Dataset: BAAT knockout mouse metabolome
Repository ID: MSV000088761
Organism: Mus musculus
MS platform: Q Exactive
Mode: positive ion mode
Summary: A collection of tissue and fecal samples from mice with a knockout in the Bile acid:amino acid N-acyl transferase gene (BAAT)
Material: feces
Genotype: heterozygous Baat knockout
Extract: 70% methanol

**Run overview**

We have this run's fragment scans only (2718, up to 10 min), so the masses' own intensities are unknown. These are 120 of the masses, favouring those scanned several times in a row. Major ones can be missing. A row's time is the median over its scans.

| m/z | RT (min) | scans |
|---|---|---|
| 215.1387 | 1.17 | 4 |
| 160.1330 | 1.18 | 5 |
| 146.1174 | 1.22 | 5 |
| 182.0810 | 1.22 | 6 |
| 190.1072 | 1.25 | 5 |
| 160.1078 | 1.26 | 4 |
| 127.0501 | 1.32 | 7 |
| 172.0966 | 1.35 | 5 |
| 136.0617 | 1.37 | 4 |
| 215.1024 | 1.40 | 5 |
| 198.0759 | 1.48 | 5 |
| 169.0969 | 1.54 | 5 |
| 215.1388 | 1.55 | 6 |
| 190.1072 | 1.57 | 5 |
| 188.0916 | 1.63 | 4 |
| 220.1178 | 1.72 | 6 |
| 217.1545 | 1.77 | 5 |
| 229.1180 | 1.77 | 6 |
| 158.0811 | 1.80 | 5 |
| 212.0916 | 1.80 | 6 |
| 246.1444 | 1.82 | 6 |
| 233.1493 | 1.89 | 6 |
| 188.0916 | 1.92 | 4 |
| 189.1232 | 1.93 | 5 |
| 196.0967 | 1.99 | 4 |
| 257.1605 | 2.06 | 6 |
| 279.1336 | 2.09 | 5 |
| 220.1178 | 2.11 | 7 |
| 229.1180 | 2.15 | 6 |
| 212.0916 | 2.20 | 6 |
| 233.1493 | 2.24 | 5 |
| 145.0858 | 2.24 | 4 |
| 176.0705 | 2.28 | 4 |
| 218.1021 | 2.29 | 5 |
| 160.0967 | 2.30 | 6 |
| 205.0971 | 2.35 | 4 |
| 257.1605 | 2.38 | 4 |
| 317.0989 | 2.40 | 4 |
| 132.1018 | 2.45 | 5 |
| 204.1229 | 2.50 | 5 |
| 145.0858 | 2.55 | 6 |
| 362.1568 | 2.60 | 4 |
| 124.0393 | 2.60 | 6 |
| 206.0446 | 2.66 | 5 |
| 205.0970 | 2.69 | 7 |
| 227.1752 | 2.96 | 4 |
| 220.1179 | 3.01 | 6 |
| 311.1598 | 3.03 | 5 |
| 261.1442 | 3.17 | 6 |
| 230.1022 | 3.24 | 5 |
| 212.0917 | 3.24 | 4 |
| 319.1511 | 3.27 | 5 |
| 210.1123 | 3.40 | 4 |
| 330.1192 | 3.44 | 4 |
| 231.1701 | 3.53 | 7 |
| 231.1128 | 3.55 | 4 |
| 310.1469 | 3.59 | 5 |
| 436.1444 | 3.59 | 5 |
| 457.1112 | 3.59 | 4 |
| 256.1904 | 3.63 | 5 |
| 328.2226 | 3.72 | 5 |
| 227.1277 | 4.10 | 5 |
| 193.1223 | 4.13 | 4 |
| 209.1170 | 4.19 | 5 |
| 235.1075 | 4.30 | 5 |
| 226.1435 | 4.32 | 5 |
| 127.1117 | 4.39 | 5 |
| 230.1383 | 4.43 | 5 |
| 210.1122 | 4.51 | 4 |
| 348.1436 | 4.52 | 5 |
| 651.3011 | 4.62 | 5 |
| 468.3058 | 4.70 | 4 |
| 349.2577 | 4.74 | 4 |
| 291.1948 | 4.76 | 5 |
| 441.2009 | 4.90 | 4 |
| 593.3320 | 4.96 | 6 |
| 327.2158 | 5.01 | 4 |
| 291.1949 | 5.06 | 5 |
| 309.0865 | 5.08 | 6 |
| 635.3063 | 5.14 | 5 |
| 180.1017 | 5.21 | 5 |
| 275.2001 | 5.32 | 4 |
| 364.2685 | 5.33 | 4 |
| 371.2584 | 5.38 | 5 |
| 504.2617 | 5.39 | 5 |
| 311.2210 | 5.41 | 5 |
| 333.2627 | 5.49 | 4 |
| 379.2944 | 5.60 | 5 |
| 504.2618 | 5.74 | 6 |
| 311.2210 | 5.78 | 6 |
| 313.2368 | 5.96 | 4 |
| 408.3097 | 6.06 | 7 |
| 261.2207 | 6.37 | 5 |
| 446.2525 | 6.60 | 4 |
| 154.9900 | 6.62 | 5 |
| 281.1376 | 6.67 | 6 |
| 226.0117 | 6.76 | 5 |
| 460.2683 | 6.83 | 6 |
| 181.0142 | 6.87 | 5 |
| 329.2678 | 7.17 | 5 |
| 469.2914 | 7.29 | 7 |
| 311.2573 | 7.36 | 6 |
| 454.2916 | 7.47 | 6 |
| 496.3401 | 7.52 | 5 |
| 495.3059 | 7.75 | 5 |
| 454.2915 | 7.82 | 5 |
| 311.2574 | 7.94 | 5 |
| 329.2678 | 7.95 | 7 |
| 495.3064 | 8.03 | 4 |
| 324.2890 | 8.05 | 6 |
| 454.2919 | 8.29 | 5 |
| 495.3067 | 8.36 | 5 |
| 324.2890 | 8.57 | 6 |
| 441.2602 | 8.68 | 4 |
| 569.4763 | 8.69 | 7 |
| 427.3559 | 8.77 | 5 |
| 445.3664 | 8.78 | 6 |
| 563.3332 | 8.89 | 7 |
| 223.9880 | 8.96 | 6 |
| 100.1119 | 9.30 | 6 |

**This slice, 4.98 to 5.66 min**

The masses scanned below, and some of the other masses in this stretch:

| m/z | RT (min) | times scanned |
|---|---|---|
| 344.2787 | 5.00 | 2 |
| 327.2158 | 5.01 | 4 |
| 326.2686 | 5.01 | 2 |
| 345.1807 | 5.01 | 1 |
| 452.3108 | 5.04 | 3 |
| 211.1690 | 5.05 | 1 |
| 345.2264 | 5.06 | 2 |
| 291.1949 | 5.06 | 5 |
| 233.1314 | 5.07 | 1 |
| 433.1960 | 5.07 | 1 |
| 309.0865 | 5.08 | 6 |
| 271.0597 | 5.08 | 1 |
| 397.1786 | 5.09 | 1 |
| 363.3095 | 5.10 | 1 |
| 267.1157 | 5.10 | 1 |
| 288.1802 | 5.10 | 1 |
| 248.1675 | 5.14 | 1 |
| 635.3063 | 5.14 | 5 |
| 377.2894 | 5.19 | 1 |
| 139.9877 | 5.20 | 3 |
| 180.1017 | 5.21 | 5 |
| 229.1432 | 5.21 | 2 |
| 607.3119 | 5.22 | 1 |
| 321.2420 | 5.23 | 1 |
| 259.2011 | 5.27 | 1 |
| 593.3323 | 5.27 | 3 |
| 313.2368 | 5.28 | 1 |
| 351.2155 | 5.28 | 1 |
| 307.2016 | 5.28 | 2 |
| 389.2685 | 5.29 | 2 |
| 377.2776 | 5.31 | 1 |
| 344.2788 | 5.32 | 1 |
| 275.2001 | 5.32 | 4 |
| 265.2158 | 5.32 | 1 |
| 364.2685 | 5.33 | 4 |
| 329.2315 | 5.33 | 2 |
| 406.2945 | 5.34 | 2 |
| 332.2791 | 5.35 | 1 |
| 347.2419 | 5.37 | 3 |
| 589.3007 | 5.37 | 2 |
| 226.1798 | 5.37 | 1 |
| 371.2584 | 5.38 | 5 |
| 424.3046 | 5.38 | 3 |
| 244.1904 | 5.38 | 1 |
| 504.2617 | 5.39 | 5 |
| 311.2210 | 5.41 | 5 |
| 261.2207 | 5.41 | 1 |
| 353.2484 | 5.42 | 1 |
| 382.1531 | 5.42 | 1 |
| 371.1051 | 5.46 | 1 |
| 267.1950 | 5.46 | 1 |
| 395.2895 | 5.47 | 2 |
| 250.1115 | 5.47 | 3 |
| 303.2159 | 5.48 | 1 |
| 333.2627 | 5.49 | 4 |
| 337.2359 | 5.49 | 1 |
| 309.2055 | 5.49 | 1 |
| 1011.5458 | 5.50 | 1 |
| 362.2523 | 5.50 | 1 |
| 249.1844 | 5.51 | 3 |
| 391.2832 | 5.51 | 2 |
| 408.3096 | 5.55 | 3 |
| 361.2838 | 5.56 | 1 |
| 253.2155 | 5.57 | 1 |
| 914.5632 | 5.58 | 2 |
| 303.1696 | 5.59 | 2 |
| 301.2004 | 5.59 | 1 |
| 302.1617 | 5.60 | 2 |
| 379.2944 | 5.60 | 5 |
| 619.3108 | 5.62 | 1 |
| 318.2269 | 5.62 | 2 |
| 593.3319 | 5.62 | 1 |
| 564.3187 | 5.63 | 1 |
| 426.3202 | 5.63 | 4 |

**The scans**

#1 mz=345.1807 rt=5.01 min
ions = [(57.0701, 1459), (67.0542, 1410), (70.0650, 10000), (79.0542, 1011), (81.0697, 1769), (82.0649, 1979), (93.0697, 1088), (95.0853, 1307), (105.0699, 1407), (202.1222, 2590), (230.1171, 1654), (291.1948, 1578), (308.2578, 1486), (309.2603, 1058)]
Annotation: Likely formula C19H24N2O4 ([M+H]+, ion C19H25N2O4+). Confidence 0.90.
Possible structures for C19H24N2O4 [M+H]+ (probability): O=C(O)C1CCCN1C(=O)C1CCCN1C(=O)CCc1ccccc1 (in silico) (0.15); other (0.85)
Peak assignments: 230.1171 C14H16NO2+; 202.1222 C13H16NO+; 105.0699 C8H9+; 95.0853 C7H11+; 93.0697 C7H9+; 82.0649 C5H8N+; 81.0697 C6H9+; 79.0542 C6H7+; 70.0650 C4H8N+; 67.0542 C5H7+; 57.0701 C4H9+

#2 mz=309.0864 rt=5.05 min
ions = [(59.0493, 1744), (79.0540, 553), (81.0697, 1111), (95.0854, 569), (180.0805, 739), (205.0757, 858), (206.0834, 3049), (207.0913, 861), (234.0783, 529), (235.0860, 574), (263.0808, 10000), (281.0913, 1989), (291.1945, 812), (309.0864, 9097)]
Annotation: [M+H]+ of C17H12N2O4, probably Flazin, O=C(O)c1cc2c([nH]c3ccccc32)c(-c2ccc(CO)o2)n1. Confidence 0.72. Likely class: Harmala alkaloids.
Possible structures for C17H12N2O4 [M+H]+ (probability): Flazin, O=C(O)c1cc2c([nH]c3ccccc32)c(-c2ccc(CO)o2)n1 (0.72); other (0.28)
Peak assignments: 309.0864 C17H13N2O4+ (precursor); 281.0913 C16H13N2O3+ (CO lost); 263.0808 C16H11N2O2+ (CH2O2 lost); 235.0860 C15H11N2O+ (C2H2O3 lost); 207.0913 C14H11N2+; 206.0834 C14H10N2+•; 205.0757 C14H9N2+; 180.0805 C13H10N+; 79.0540 C6H7+

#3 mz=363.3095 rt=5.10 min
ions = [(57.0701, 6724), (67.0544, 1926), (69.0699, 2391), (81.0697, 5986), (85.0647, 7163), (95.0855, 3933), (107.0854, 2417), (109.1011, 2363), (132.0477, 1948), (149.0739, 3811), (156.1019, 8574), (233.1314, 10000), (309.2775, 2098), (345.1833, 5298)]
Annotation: Neutral losses: 3 H2O to 309.2775. Low-mass fragments fit 156.1019 C8H14NO2+, 109.1011 C8H13+, 107.0854 C8H11+, 95.0855 C7H11+, 85.0647 C5H9O+, 81.0697 C6H9+, 69.0699 C5H9+, 67.0544 C5H7+, 57.0701 C4H9+.

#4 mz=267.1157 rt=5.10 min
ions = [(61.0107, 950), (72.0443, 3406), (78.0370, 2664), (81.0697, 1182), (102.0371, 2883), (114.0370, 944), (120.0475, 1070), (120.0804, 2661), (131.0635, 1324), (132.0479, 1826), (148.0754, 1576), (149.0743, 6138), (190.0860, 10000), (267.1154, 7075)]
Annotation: [M+H]+ of C13H18N2O2S, probably 3-[(2-phenylacetyl)amino]-N-(2-sulfanylethyl)propanamide, O=C(CCNC(=O)Cc1ccccc1)NCCS. Confidence 0.71.
Possible structures for C13H18N2O2S [M+H]+ (probability): 3-[(2-phenylacetyl)amino]-N-(2-sulfanylethyl)propanamide, O=C(CCNC(=O)Cc1ccccc1)NCCS (0.71); other (0.29)
Peak assignments: 267.1154 C13H19N2O2S+ (precursor); 190.0860 C11H12NO2+ (piece *C(=O)CCNC(=O)Cc1ccccc1); 149.0743 C5H13N2OS+ (piece *NCCC(=O)NCCS); 148.0754 C9H10NO+ (piece *CNC(=O)Cc1ccccc1); 132.0479 C5H10NOS+ (piece *CCC(=O)NCCS); 131.0635 C5H11N2S+; 120.0804 C8H10N+; 120.0475 C4H10NOS+ (piece *CC(=O)NCCS); 114.0370 C5H8NS+; 102.0371 C4H8NS+; 81.0697 C6H9+; 78.0370 C2H8NS+; 72.0443 C3H6NO+; 61.0107 C2H5S+

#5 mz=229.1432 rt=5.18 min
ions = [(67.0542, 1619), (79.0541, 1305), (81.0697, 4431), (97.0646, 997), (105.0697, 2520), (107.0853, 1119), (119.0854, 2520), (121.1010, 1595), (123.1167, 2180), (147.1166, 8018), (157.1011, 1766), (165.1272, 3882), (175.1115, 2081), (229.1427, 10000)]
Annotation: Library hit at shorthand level: FA 12:2;O2 | C12H20O4 | [M+H]+. The places of the oxygens and of any double bond are not determined.
Peak assignments: 229.1427 C12H21O4+ (precursor); 175.1115 C12H15O+ (3 H2O lost); 165.1272 C11H17O+ (CH2O2 + H2O lost); 157.1011 C12H13+; 147.1166 C11H15+; 123.1167 C9H15+; 121.1010 C9H13+; 119.0854 C9H11+; 107.0853 C8H11+; 105.0697 C8H9+; 97.0646 C6H9O+; 81.0697 C6H9+; 79.0541 C6H7+; 67.0542 C5H7+

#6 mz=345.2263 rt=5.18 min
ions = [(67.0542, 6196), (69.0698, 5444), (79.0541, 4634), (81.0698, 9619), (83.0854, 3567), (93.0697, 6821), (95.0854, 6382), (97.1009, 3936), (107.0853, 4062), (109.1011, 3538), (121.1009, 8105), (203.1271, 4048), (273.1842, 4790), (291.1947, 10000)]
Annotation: Neutral losses: 3 H2O to 291.1947. Low-mass fragments fit 121.1009 C9H13+, 109.1011 C8H13+, 107.0853 C8H11+, 97.1009 C7H13+, 95.0854 C7H11+, 93.0697 C7H9+, 83.0854 C6H11+, 81.0698 C6H9+, 79.0541 C6H7+, 69.0698 C5H9+, 67.0542 C5H7+.

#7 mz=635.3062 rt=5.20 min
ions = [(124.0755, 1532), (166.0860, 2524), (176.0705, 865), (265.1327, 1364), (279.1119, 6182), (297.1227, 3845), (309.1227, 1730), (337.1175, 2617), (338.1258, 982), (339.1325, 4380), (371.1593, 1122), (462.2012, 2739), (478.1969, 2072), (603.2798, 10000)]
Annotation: Likely formula C34H42N4O8 ([M+H]+, ion C34H43N4O8+). Confidence 0.95.
Possible structures for C34H42N4O8 [M+H]+ (probability): CCC1=C(C)C(=O)NC1Cc1[nH]c2c(c1C)C(=O)C(C(=O)OC)C2c1[nH]c(CC2NC(=O)C(CCO)=C2C)c(C)c1CCC(=O)O (in silico) (0.07); C=CC1=C(C)C(Cc2[nH]c(C3c4[nH]c(CC5NC(=O)C(C)C5CCO)c(C)c4C(=O)C3C(=O)OC)c(CCC(=O)O)c2C)NC1=O (in silico) (0.03); other (0.90)
Peak assignments: 603.2798 C33H39N4O7+ (CH4O lost); 478.1969 C26H28N3O6+; 462.2012 C26H28N3O5+; 371.1593 C20H23N2O5+; 339.1325 C19H19N2O4+; 337.1175 C19H17N2O4+; 309.1227 C18H17N2O3+; 297.1227 C17H17N2O3+; 279.1119 C17H15N2O2+; 265.1327 C17H17N2O+; 176.0705 C10H10NO2+; 166.0860 C9H12NO2+; 124.0755 C7H10NO+

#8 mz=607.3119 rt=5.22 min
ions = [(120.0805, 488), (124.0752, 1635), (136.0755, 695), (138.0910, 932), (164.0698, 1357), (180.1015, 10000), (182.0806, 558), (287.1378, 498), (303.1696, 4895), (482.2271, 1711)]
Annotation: Likely formula C33H42N4O7 ([M+H]+, ion C33H43N4O7+). Confidence 0.81.
Peak assignments: 482.2271 C26H32N3O6+; 303.1696 C17H23N2O3+; 287.1378 C16H19N2O3+; 182.0806 C9H12NO3+; 180.1015 C10H14NO2+; 164.0698 C9H10NO2+; 138.0910 C8H12NO+; 136.0755 C8H10NO+; 124.0752 C7H10NO+; 120.0805 C8H10N+

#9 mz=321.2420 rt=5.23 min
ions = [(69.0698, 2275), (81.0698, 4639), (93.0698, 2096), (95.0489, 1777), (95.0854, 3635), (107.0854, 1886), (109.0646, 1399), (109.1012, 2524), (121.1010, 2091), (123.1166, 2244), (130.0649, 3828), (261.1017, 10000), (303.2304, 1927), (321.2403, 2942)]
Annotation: Composition C20H33O3+; not identified further. Confidence 1.00.
Peak assignments: 321.2403 C20H33O3+ (precursor); 303.2304 C20H31O2+ (H2O lost); 123.1166 C9H15+; 121.1010 C9H13+; 109.1012 C8H13+; 109.0646 C7H9O+; 107.0854 C8H11+; 95.0854 C7H11+; 95.0489 C6H7O+; 93.0698 C7H9+; 81.0698 C6H9+; 69.0698 C5H9+

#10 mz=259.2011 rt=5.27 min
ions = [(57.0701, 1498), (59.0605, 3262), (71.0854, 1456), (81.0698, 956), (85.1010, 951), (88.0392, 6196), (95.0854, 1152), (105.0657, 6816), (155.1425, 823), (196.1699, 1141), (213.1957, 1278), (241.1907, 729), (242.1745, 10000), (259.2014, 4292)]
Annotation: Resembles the [M+H]+ spectrum of Asn-C10:0 (CCCCCCCCCC(=O)NC(CC(N)=O)C(=O)O, m/z 287.1965); the precursor differs by -CO. 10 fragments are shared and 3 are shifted. Likely C13H26N2O3, observed as [M+H]+. Treat the relationship as a lead only.
Peak assignments: 259.2014 C13H27N2O3+ (precursor); 242.1745 C13H24NO3+ (NH3 lost); 155.1425 C10H19O+; 105.0657 C3H9N2O2+; 95.0854 C7H11+; 88.0392 C3H6NO2+; 85.1010 C6H13+; 81.0698 C6H9+; 71.0854 C5H11+; 59.0605 C2H7N2+; 57.0701 C4H9+

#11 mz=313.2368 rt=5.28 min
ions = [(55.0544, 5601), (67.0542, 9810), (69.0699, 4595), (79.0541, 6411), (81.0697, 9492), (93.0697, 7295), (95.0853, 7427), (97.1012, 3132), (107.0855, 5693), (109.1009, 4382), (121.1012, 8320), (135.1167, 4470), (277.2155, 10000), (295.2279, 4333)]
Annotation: Neutral losses: 2 H2O to 277.2155. Low-mass fragments fit 135.1167 C10H15+, 121.1012 C9H13+, 109.1009 C8H13+, 107.0855 C8H11+, 97.1012 C7H13+, 95.0853 C7H11+, 93.0697 C7H9+, 81.0697 C6H9+, 79.0541 C6H7+, 69.0699 C5H9+, 67.0542 C5H7+, 55.0544 C4H7+.

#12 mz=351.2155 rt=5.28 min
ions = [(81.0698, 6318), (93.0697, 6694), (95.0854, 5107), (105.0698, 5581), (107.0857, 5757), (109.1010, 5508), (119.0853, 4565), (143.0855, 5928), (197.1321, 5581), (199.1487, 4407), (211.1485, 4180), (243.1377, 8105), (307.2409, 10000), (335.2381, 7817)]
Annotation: Tentative composition C20H31O5+. Confidence 0.70.
Peak assignments: 199.1487 C15H19+; 143.0855 C11H11+; 119.0853 C9H11+; 109.1010 C8H13+; 107.0857 C8H11+; 105.0698 C8H9+; 95.0854 C7H11+; 93.0697 C7H9+; 81.0698 C6H9+

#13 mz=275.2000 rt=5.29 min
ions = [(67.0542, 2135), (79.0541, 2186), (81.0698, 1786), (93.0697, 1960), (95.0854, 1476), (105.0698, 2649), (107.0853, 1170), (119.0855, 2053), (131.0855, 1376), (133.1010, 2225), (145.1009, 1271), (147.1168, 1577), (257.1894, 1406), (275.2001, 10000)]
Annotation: Composition C18H27O2+; not identified further. Confidence 1.00. Likely class: Fatty Acyls.
Peak assignments: 275.2001 C18H27O2+ (precursor); 257.1894 C18H25O+ (H2O lost); 147.1168 C11H15+; 145.1009 C11H13+; 133.1010 C10H13+; 131.0855 C10H11+; 119.0855 C9H11+; 107.0853 C8H11+; 105.0698 C8H9+; 95.0854 C7H11+; 93.0697 C7H9+; 81.0698 C6H9+; 79.0541 C6H7+; 67.0542 C5H7+

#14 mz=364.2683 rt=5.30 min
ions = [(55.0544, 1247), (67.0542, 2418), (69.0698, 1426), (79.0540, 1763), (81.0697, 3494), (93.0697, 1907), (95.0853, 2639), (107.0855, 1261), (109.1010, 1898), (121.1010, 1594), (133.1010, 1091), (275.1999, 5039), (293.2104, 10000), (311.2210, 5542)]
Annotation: Likely formula C18H34O6 ([M+NH4]+, ion C18H38NO6+). Confidence 1.00.
Possible structures for C18H34O6 [M+NH4]+ (probability): Phloionic acid, O=C(O)CCCCCCCC(O)C(O)CCCCCCCC(=O)O (0.46); other (0.54)
Peak assignments: 311.2210 C18H31O4+ (2 H2O + NH3 lost); 293.2104 C18H29O3+; 275.1999 C18H27O2+; 133.1010 C10H13+; 121.1010 C9H13+; 109.1010 C8H13+; 107.0855 C8H11+; 95.0853 C7H11+; 93.0697 C7H9+; 81.0697 C6H9+; 79.0540 C6H7+; 69.0698 C5H9+; 67.0542 C5H7+; 55.0544 C4H7+

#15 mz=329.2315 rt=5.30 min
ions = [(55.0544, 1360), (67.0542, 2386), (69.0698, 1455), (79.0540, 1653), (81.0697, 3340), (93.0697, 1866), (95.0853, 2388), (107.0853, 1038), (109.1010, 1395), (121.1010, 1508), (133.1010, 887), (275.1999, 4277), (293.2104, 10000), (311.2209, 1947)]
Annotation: Comes out with scan 14, and the two masses fit one molecule, C18H34O6, as [M+NH4]+ there and [M+H-H2O]+ here. So this ion is probably C18H33O5+.
Peak assignments: 311.2209 C18H31O4+ (H2O lost); 293.2104 C18H29O3+ (2 H2O lost); 275.1999 C18H27O2+ (3 H2O lost); 133.1010 C10H13+; 121.1010 C9H13+; 109.1010 C8H13+; 107.0853 C8H11+; 95.0853 C7H11+; 93.0697 C7H9+; 81.0697 C6H9+; 79.0540 C6H7+; 69.0698 C5H9+; 67.0542 C5H7+; 55.0544 C4H7+

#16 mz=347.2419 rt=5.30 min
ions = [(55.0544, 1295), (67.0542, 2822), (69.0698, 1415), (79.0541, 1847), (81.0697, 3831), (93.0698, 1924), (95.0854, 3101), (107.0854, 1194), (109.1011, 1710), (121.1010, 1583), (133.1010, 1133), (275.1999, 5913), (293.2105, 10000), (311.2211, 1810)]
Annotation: Comes out with scan 14, and the two masses fit one molecule, C18H34O6, as [M+NH4]+ there and [M+H]+ here. That would make the ion C18H35O6+.
Peak assignments: 311.2211 C18H31O4+ (2 H2O lost); 293.2105 C18H29O3+ (3 H2O lost); 275.1999 C18H27O2+; 133.1010 C10H13+; 121.1010 C9H13+; 109.1011 C8H13+; 107.0854 C8H11+; 95.0854 C7H11+; 93.0698 C7H9+; 81.0697 C6H9+; 79.0541 C6H7+; 69.0698 C5H9+; 67.0542 C5H7+; 55.0544 C4H7+

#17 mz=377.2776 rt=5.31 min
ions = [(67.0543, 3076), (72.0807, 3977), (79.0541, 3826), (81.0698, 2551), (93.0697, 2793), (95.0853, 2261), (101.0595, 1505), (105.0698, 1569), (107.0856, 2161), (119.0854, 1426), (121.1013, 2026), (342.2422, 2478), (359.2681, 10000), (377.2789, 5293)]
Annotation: Neutral losses: H2O to 359.2681. Ranked ion formulas (unconfirmed): C22H37N2O3+, score 0.90. The first would be C22H36N2O3 as [M+H]+. If C22H37N2O3+: fragments: 359.2681 C22H35N2O2+, 342.2422 C22H32NO2+, 121.1013 C9H13+, 119.0854 C9H11+, 107.0856 C8H11+, 105.0698 C8H9+, 101.0595 C5H9O2+, 95.0853 C7H11+, 93.0697 C7H9+, 81.0698 C6H9+, 79.0541 C6H7+, 72.0807 C4H10N+, 67.0543 C5H7+. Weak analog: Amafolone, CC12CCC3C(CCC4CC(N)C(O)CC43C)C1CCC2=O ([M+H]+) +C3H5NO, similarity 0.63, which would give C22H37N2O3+.

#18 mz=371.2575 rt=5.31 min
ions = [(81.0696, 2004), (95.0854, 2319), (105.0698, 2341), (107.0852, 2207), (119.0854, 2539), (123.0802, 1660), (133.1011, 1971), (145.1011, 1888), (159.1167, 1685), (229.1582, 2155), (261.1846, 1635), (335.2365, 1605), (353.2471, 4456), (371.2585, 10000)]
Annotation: Tentative composition C24H35O3+. May be an in-source fragment. Confidence 0.80.
Peak assignments: 371.2585 C24H35O3+ (precursor); 353.2471 C24H33O2+ (H2O lost); 335.2365 C24H31O+ (2 H2O lost); 261.1846 C17H25O2+; 229.1582 C16H21O+; 159.1167 C12H15+; 145.1011 C11H13+; 133.1011 C10H13+; 123.0802 C8H11O+; 119.0854 C9H11+; 107.0852 C8H11+; 105.0698 C8H9+; 95.0854 C7H11+; 81.0696 C6H9+

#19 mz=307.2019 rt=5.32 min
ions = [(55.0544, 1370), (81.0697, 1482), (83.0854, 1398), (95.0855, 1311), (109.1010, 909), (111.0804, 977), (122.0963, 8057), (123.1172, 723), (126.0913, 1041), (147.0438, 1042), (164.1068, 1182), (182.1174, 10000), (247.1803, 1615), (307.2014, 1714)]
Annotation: Tentative composition C17H27N2O3+. Confidence 0.64.
Peak assignments: 307.2014 C17H27N2O3+ (precursor); 247.1803 C15H23N2O+ (C2H4O2 lost); 182.1174 C10H16NO2+; 164.1068 C10H14NO+; 147.0438 C9H7O2+; 126.0913 C7H12NO+; 123.1172 C9H15+; 122.0963 C8H12N+; 111.0804 C7H11O+; 109.1010 C8H13+; 95.0855 C7H11+; 83.0854 C6H11+; 81.0697 C6H9+; 55.0544 C4H7+

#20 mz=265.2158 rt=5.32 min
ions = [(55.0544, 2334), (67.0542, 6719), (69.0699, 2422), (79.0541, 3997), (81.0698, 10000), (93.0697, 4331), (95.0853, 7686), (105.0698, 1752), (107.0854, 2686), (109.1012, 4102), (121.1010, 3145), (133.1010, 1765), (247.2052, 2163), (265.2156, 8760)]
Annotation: Composition C17H29O2+; not identified further. Confidence 1.00.
Peak assignments: 265.2156 C17H29O2+ (precursor); 247.2052 C17H27O+ (H2O lost); 133.1010 C10H13+; 121.1010 C9H13+; 109.1012 C8H13+; 107.0854 C8H11+; 105.0698 C8H9+; 95.0853 C7H11+; 93.0697 C7H9+; 81.0698 C6H9+; 79.0541 C6H7+; 69.0699 C5H9+; 67.0542 C5H7+; 55.0544 C4H7+

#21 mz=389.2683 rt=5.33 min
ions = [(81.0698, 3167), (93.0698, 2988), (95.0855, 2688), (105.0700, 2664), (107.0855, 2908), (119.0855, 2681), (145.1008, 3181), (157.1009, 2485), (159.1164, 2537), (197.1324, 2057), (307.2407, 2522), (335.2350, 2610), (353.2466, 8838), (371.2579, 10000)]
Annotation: Composition C24H37O4+; not identified further. May be an in-source fragment. Confidence 1.00.
Peak assignments: 371.2579 C24H35O3+ (H2O lost); 353.2466 C24H33O2+ (2 H2O lost); 307.2407 C23H31+; 197.1324 C15H17+; 159.1164 C12H15+; 157.1009 C12H13+; 145.1008 C11H13+; 119.0855 C9H11+; 107.0855 C8H11+; 105.0700 C8H9+; 95.0855 C7H11+; 93.0698 C7H9+; 81.0698 C6H9+

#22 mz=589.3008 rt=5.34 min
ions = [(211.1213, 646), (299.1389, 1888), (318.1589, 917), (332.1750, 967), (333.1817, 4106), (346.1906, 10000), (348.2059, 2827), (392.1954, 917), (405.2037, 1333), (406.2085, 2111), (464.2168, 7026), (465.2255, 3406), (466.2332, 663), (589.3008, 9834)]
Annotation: Likely formula C33H40N4O6 ([M+H]+, ion C33H41N4O6+). Confidence 0.85.
Possible structures for C33H40N4O6 [M+H]+ (probability): CC=C1C(=CC2=NC(=Cc3[nH]c(CC4NC(=O)C(CC)=C4C)c(C)c3CCC(=O)O)C(CCC(=O)O)=C2C)NC(=O)C1C (in silico) (0.10); other (0.90)
Peak assignments: 589.3008 C33H41N4O6+ (precursor); 466.2332 C26H32N3O5+; 465.2255 C28H33O6+; 464.2168 C26H30N3O5+; 406.2085 C21H30N2O6+•; 405.2037 C24H27N3O3+•; 392.1954 C23H26N3O3+; 348.2059 C22H26N3O+; 346.1906 C22H24N3O+; 333.1817 C21H23N3O+•; 332.1750 C21H22N3O+; 318.1589 C20H20N3O+; 299.1389 C17H19N2O3+

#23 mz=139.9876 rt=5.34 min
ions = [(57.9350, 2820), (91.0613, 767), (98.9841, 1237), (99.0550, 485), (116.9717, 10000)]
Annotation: Likely inorganic or metal-containing ion. This scan alone may not settle the call. Confidence 0.78.

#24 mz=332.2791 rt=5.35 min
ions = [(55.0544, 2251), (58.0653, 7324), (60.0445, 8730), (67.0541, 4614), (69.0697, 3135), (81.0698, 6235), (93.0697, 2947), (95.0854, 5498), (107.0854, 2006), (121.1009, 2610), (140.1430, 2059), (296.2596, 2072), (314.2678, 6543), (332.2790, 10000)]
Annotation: Likely formula C18H37NO4 ([M+H]+, ion C18H38NO4+). Confidence 0.90.
Possible structures for C18H37NO4 [M+H]+ (probability): OCC(O)CCCCCCCCCCC1CCC(O)C(CO)N1 (0.12); other (0.88)
Peak assignments: 332.2790 C18H38NO4+ (precursor); 314.2678 C18H36NO3+ (H2O lost); 140.1430 C9H18N+; 121.1009 C9H13+; 107.0854 C8H11+; 95.0854 C7H11+; 93.0697 C7H9+; 81.0698 C6H9+; 69.0697 C5H9+; 67.0541 C5H7+; 60.0445 C2H6NO+; 58.0653 C3H8N+; 55.0544 C4H7+

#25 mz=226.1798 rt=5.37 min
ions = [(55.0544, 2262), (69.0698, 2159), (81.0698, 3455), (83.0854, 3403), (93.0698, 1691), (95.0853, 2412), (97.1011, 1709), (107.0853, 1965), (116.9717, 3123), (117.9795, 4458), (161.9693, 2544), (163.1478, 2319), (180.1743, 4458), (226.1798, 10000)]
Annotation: Tentative composition C13H24NO2+. Confidence 0.81.
Possible structures for C13H25NO3 [M+H-H2O]+ (probability): 13-amino-13-oxotridecanoic acid, NC(=O)CCCCCCCCCCCC(=O)O (in silico) (0.11); other (0.89)
Peak assignments: 226.1798 C13H24NO2+ (precursor); 180.1743 C12H22N+ (CH2O2 lost); 163.1478 C12H19+ (CH5NO2 lost); 107.0853 C8H11+; 97.1011 C7H13+; 95.0853 C7H11+; 93.0698 C7H9+; 83.0854 C6H11+; 81.0698 C6H9+; 69.0698 C5H9+; 55.0544 C4H7+

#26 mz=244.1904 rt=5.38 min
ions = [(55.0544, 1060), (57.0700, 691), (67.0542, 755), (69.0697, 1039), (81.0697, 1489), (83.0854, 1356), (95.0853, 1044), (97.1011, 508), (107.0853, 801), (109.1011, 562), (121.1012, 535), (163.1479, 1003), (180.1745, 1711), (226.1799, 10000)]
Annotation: Likely formula C13H25NO3 ([M+H]+, ion C13H26NO3+). Confidence 0.97.
Possible structures for C13H25NO3 [M+H]+ (probability): 13-amino-13-oxotridecanoic acid, NC(=O)CCCCCCCCCCCC(=O)O (in silico) (0.21); other (0.79)
Peak assignments: 226.1799 C13H24NO2+ (H2O lost); 180.1745 C12H22N+ (CH2O2 + H2O lost); 163.1479 C12H19+; 121.1012 C9H13+; 109.1011 C8H13+; 107.0853 C8H11+; 97.1011 C7H13+; 95.0853 C7H11+; 83.0854 C6H11+; 81.0697 C6H9+; 69.0697 C5H9+; 67.0542 C5H7+; 57.0700 C4H9+; 55.0544 C4H7+

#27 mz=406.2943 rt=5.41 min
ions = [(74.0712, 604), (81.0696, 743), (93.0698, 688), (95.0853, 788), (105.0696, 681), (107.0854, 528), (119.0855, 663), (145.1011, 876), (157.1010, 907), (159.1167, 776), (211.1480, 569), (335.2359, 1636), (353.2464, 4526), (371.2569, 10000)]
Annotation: Composition C24H40NO4+; not identified further. Confidence 1.00.
Peak assignments: 371.2569 C24H35O3+ (H2O + NH3 lost); 353.2464 C24H33O2+ (2 H2O + NH3 lost); 335.2359 C24H31O+; 211.1480 C16H19+; 159.1167 C12H15+; 157.1010 C12H13+; 145.1011 C11H13+; 119.0855 C9H11+; 107.0854 C8H11+; 105.0696 C8H9+; 95.0853 C7H11+; 93.0698 C7H9+; 81.0696 C6H9+

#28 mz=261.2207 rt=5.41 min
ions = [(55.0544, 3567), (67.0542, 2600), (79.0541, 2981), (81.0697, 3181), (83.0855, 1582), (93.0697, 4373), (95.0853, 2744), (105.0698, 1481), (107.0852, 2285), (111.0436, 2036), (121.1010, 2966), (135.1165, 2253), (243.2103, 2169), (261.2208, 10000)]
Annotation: Composition C18H29O+; not identified further. Confidence 1.00.
Peak assignments: 261.2208 C18H29O+ (precursor); 243.2103 C18H27+ (H2O lost); 135.1165 C10H15+; 121.1010 C9H13+; 107.0852 C8H11+; 105.0698 C8H9+; 95.0853 C7H11+; 93.0697 C7H9+; 83.0855 C6H11+; 81.0697 C6H9+; 79.0541 C6H7+; 67.0542 C5H7+; 55.0544 C4H7+

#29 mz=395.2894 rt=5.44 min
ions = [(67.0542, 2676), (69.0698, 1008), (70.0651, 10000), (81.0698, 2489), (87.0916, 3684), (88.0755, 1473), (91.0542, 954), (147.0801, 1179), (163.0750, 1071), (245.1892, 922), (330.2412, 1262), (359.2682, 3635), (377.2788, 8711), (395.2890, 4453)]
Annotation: Likely formula C22H38N2O4 ([M+H]+, ion C22H39N2O4+). Confidence 0.82.
Peak assignments: 395.2890 C22H39N2O4+ (precursor); 377.2788 C22H37N2O3+ (H2O lost); 359.2682 C22H35N2O2+ (2 H2O lost); 330.2412 C21H32NO2+; 245.1892 C17H25O+; 163.0750 C10H11O2+; 147.0801 C10H11O+; 91.0542 C7H7+; 88.0755 C4H10NO+; 87.0916 C4H11N2+; 81.0698 C6H9+; 70.0651 C4H8N+; 69.0698 C5H9+; 67.0542 C5H7+

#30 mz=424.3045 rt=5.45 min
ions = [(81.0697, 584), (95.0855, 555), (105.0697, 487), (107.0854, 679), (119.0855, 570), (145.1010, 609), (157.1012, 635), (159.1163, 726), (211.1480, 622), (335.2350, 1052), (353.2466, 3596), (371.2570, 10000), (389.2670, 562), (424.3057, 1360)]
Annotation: [M+NH4]+, C24H38O5, C12(C)C(O)CC3C(C(O)CC4CC(=O)CCC43C)C1CCC2C(C)CCC(=O)O, 3-Dehydrocholic acid [level 2].
Peak assignments: 424.3057 C24H42NO5+ (precursor); 371.2570 C24H35O3+ (2 H2O + NH3 lost); 353.2466 C24H33O2+; 335.2350 C24H31O+; 211.1480 C16H19+; 159.1163 C12H15+; 157.1012 C12H13+; 145.1010 C11H13+; 119.0855 C9H11+; 107.0854 C8H11+; 105.0697 C8H9+; 95.0855 C7H11+; 81.0697 C6H9+

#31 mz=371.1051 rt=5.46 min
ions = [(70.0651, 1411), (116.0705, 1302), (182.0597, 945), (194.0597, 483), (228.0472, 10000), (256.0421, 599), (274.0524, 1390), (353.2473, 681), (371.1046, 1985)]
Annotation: Composition C19H19N2O4S+; not identified further. Confidence 0.97.
Peak assignments: 371.1046 C19H19N2O4S+ (precursor); 274.0524 C14H12NO3S+ (C5H7NO lost); 256.0421 C14H10NO2S+; 228.0472 C13H10NOS+; 194.0597 C13H8NO+; 182.0597 C12H8NO+; 116.0705 C5H10NO2+; 70.0651 C4H8N+

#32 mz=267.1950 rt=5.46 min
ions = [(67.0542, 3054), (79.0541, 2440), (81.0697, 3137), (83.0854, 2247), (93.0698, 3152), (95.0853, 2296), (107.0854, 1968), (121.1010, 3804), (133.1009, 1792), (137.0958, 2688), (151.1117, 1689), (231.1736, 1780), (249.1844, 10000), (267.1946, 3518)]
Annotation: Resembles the [M+H-2H2O]+ spectrum of FA 18:2;O3 (m/z 293.2111); the precursor differs by -C2H2. 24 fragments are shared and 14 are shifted. Ion formula C16H27O3+. Treat the relationship as a lead only.
Peak assignments: 267.1946 C16H27O3+ (precursor); 249.1844 C16H25O2+ (H2O lost); 231.1736 C16H23O+ (2 H2O lost); 151.1117 C10H15O+; 137.0958 C9H13O+; 133.1009 C10H13+; 121.1010 C9H13+; 107.0854 C8H11+; 95.0853 C7H11+; 93.0698 C7H9+; 83.0854 C6H11+; 81.0697 C6H9+; 79.0541 C6H7+; 67.0542 C5H7+

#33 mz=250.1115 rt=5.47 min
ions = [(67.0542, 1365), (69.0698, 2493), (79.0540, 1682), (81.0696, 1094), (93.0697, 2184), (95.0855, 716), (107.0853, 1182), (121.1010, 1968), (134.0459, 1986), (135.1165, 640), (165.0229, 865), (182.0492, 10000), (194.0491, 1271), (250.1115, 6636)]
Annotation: Likely formula C11H15N5S ([M+H]+, ion C11H16N5S+). Confidence 0.95.
Possible structures for C11H15N5S [M+H]+ (probability): N-(3-methylbut-2-enyl)-2-methylsulfanyl-7H-purin-6-amine, CSc1nc(NCC=C(C)C)c2[nH]cnc2n1 (0.52); other (0.48)
Peak assignments: 250.1115 C11H16N5S+ (precursor); 194.0491 C7H8N5S+ (C4H8 lost); 182.0492 C6H8N5S+ (C5H8 lost); 165.0229 C6H5N4S+ (C5H11N lost); 134.0459 C5H4N5+; 107.0853 C8H11+; 95.0855 C7H11+; 93.0697 C7H9+; 81.0696 C6H9+; 79.0540 C6H7+; 69.0698 C5H9+; 67.0542 C5H7+

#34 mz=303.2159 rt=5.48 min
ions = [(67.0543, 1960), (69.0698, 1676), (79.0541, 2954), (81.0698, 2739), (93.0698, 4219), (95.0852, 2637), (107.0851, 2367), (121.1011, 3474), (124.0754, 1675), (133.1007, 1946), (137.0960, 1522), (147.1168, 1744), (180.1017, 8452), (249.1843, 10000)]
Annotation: Likely formula C16H30O5 ([M+H]+, ion C16H31O5+). Confidence 0.94. Likely class: Fatty Acyls.
Peak assignments: 249.1843 C16H25O2+ (3 H2O lost); 147.1168 C11H15+; 137.0960 C9H13O+; 133.1007 C10H13+; 121.1011 C9H13+; 107.0851 C8H11+; 95.0852 C7H11+; 93.0698 C7H9+; 81.0698 C6H9+; 79.0541 C6H7+; 69.0698 C5H9+; 67.0543 C5H7+

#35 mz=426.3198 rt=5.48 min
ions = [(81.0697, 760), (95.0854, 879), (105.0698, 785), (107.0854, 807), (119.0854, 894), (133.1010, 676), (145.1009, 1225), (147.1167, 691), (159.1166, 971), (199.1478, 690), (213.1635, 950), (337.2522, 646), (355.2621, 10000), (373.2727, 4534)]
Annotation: Level 2: cholic acid | C24H40O5 | [M+NH4]+ | CC(CCC(=O)O)C1CCC2C3C(O)CC4CC(O)CCC4(C)C3CC(O)C12C.
Peak assignments: 373.2727 C24H37O3+ (2 H2O + NH3 lost); 355.2621 C24H35O2+; 337.2522 C24H33O+; 213.1635 C16H21+; 199.1478 C15H19+; 159.1166 C12H15+; 147.1167 C11H15+; 145.1009 C11H13+; 133.1010 C10H13+; 119.0854 C9H11+; 107.0854 C8H11+; 105.0698 C8H9+; 95.0854 C7H11+; 81.0697 C6H9+

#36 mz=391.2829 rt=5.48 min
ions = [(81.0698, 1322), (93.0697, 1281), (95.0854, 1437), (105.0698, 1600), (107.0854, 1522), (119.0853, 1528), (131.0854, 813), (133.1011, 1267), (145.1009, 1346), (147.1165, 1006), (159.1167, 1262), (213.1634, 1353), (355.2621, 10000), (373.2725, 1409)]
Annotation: Composition C24H39O4+; not identified further. Confidence 1.00. Likely class: Steroids and steroid derivatives.
Peak assignments: 373.2725 C24H37O3+ (H2O lost); 355.2621 C24H35O2+ (2 H2O lost); 213.1634 C16H21+; 159.1167 C12H15+; 147.1165 C11H15+; 145.1009 C11H13+; 133.1011 C10H13+; 131.0854 C10H11+; 119.0853 C9H11+; 107.0854 C8H11+; 105.0698 C8H9+; 95.0854 C7H11+; 93.0697 C7H9+; 81.0698 C6H9+

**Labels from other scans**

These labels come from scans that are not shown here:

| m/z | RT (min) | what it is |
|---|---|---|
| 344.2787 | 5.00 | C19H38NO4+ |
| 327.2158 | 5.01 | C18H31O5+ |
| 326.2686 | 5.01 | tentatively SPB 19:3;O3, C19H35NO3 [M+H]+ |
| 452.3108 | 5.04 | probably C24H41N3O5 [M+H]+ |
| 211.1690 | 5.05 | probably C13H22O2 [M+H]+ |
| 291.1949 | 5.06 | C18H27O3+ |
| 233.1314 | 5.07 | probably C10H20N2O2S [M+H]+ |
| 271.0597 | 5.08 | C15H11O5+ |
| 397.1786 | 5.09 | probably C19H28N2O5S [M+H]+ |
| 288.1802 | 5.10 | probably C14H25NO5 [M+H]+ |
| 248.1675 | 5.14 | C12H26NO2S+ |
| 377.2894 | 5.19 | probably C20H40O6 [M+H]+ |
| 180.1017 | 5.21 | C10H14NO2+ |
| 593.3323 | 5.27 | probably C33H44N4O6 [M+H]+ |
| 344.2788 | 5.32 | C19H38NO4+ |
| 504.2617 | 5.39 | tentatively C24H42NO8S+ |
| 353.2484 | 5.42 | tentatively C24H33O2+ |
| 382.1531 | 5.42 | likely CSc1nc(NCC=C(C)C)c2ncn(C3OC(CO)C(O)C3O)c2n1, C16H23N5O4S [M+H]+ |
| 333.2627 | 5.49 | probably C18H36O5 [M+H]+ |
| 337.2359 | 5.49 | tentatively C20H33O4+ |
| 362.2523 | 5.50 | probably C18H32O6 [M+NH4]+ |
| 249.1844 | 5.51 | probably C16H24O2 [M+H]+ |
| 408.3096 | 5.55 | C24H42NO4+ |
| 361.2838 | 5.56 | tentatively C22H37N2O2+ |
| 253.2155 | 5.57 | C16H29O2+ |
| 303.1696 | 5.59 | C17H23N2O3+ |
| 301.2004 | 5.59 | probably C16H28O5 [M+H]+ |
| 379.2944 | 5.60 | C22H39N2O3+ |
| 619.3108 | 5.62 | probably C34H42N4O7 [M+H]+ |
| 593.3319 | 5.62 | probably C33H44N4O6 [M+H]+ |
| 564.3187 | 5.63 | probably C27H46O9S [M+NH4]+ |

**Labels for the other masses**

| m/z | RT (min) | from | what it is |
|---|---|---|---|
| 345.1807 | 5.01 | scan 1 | probably C19H24N2O4 [M+H]+ |
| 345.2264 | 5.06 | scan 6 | unlabelled |
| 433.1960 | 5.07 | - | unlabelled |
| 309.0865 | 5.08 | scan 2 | likely Flazin, C17H12N2O4 [M+H]+ |
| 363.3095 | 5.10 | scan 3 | unlabelled |
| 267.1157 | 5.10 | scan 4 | likely 3-[(2-phenylacetyl)amino]-N-(2-sulfanylethyl)propanamide, C13H18N2O2S [M+H]+ |
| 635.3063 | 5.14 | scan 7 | probably C34H42N4O8 [M+H]+ |
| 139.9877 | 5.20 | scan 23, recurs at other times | probably an inorganic or metal-containing ion (perhaps background, or a peak's tail) |
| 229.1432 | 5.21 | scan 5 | putatively FA 12:2;O2, C12H20O4 [M+H]+ |
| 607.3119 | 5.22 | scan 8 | probably C33H42N4O7 [M+H]+ |
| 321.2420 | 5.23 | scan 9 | C20H33O3+ |
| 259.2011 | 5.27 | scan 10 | probably C13H26N2O3 [M+H]+ |
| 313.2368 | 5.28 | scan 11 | unlabelled |
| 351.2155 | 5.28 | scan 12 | tentatively C20H31O5+ |
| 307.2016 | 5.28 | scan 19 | tentatively C17H27N2O3+ |
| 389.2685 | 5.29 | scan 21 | C24H37O4+ |
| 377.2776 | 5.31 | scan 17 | unlabelled |
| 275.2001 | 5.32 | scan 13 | C18H27O2+ |
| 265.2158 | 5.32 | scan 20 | C17H29O2+ |
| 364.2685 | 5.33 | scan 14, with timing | probably [M+NH4]+ of the molecule that gives 347.2419 (C18H34O6) |
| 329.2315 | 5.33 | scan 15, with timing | probably [M+H-H2O]+ of the molecule that gives 347.2419 (C18H34O6) |
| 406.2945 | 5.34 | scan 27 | C24H40NO4+ |
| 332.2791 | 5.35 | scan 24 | probably C18H37NO4 [M+H]+ |
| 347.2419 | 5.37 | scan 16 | probably C18H34O6 [M+H]+ |
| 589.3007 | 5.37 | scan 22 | probably C33H40N4O6 [M+H]+ |
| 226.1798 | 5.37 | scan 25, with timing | probably [M+H-H2O]+ of the molecule that gives 244.1904 (C13H25NO3) |
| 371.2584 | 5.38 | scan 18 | tentatively C24H35O3+ |
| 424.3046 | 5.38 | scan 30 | putatively 3-Dehydrocholic acid, C24H38O5 [M+NH4]+ |
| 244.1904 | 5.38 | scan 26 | probably C13H25NO3 [M+H]+ |
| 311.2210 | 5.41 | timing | probably [M+H-2H2O]+ of the molecule that gives 347.2419 (C18H34O6) |
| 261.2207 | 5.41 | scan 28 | C18H29O+ |
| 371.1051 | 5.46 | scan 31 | C19H19N2O4S+ |
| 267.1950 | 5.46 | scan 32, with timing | probably [M+H-2H2O]+ of the molecule that gives 303.2159 (C16H30O5) |
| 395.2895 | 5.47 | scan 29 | probably C22H38N2O4 [M+H]+ |
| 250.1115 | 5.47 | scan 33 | probably C11H15N5S [M+H]+ |
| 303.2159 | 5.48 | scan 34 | probably C16H30O5 [M+H]+ |
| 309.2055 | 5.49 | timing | probably [M+H-2H2O]+ of the molecule that gives 362.2523 (C18H32O6) |
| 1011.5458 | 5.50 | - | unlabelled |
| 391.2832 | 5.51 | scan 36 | C24H39O4+ |
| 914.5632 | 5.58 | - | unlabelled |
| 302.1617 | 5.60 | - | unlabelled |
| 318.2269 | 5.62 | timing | probably [M+NH4]+ of the molecule that gives 301.2004 (C16H28O5) |
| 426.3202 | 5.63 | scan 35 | putatively cholic acid, C24H40O5 [M+NH4]+ |

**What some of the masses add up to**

- At 5.37 min, 4 masses probably come from one molecule, C18H34O6: 347.2419 [M+H]+, 364.2685 [M+NH4]+, 329.2315 [M+H-H2O]+ and 311.2210 [M+H-2H2O]+.
- At 5.38 min, 2 masses probably come from one molecule, C13H25NO3: 244.1904 [M+H]+ and 226.1798 [M+H-H2O]+.
- At 5.48 min, 2 masses probably come from one molecule, C16H30O5: 303.2159 [M+H]+ and 267.1950 [M+H-2H2O]+.
- At 5.50 min, 2 masses probably come from one molecule, C18H32O6: 362.2523 [M+NH4]+ and 309.2055 [M+H-2H2O]+.
- At 5.59 min, 2 masses probably come from one molecule, C16H28O5: 301.2004 [M+H]+ and 318.2269 [M+NH4]+.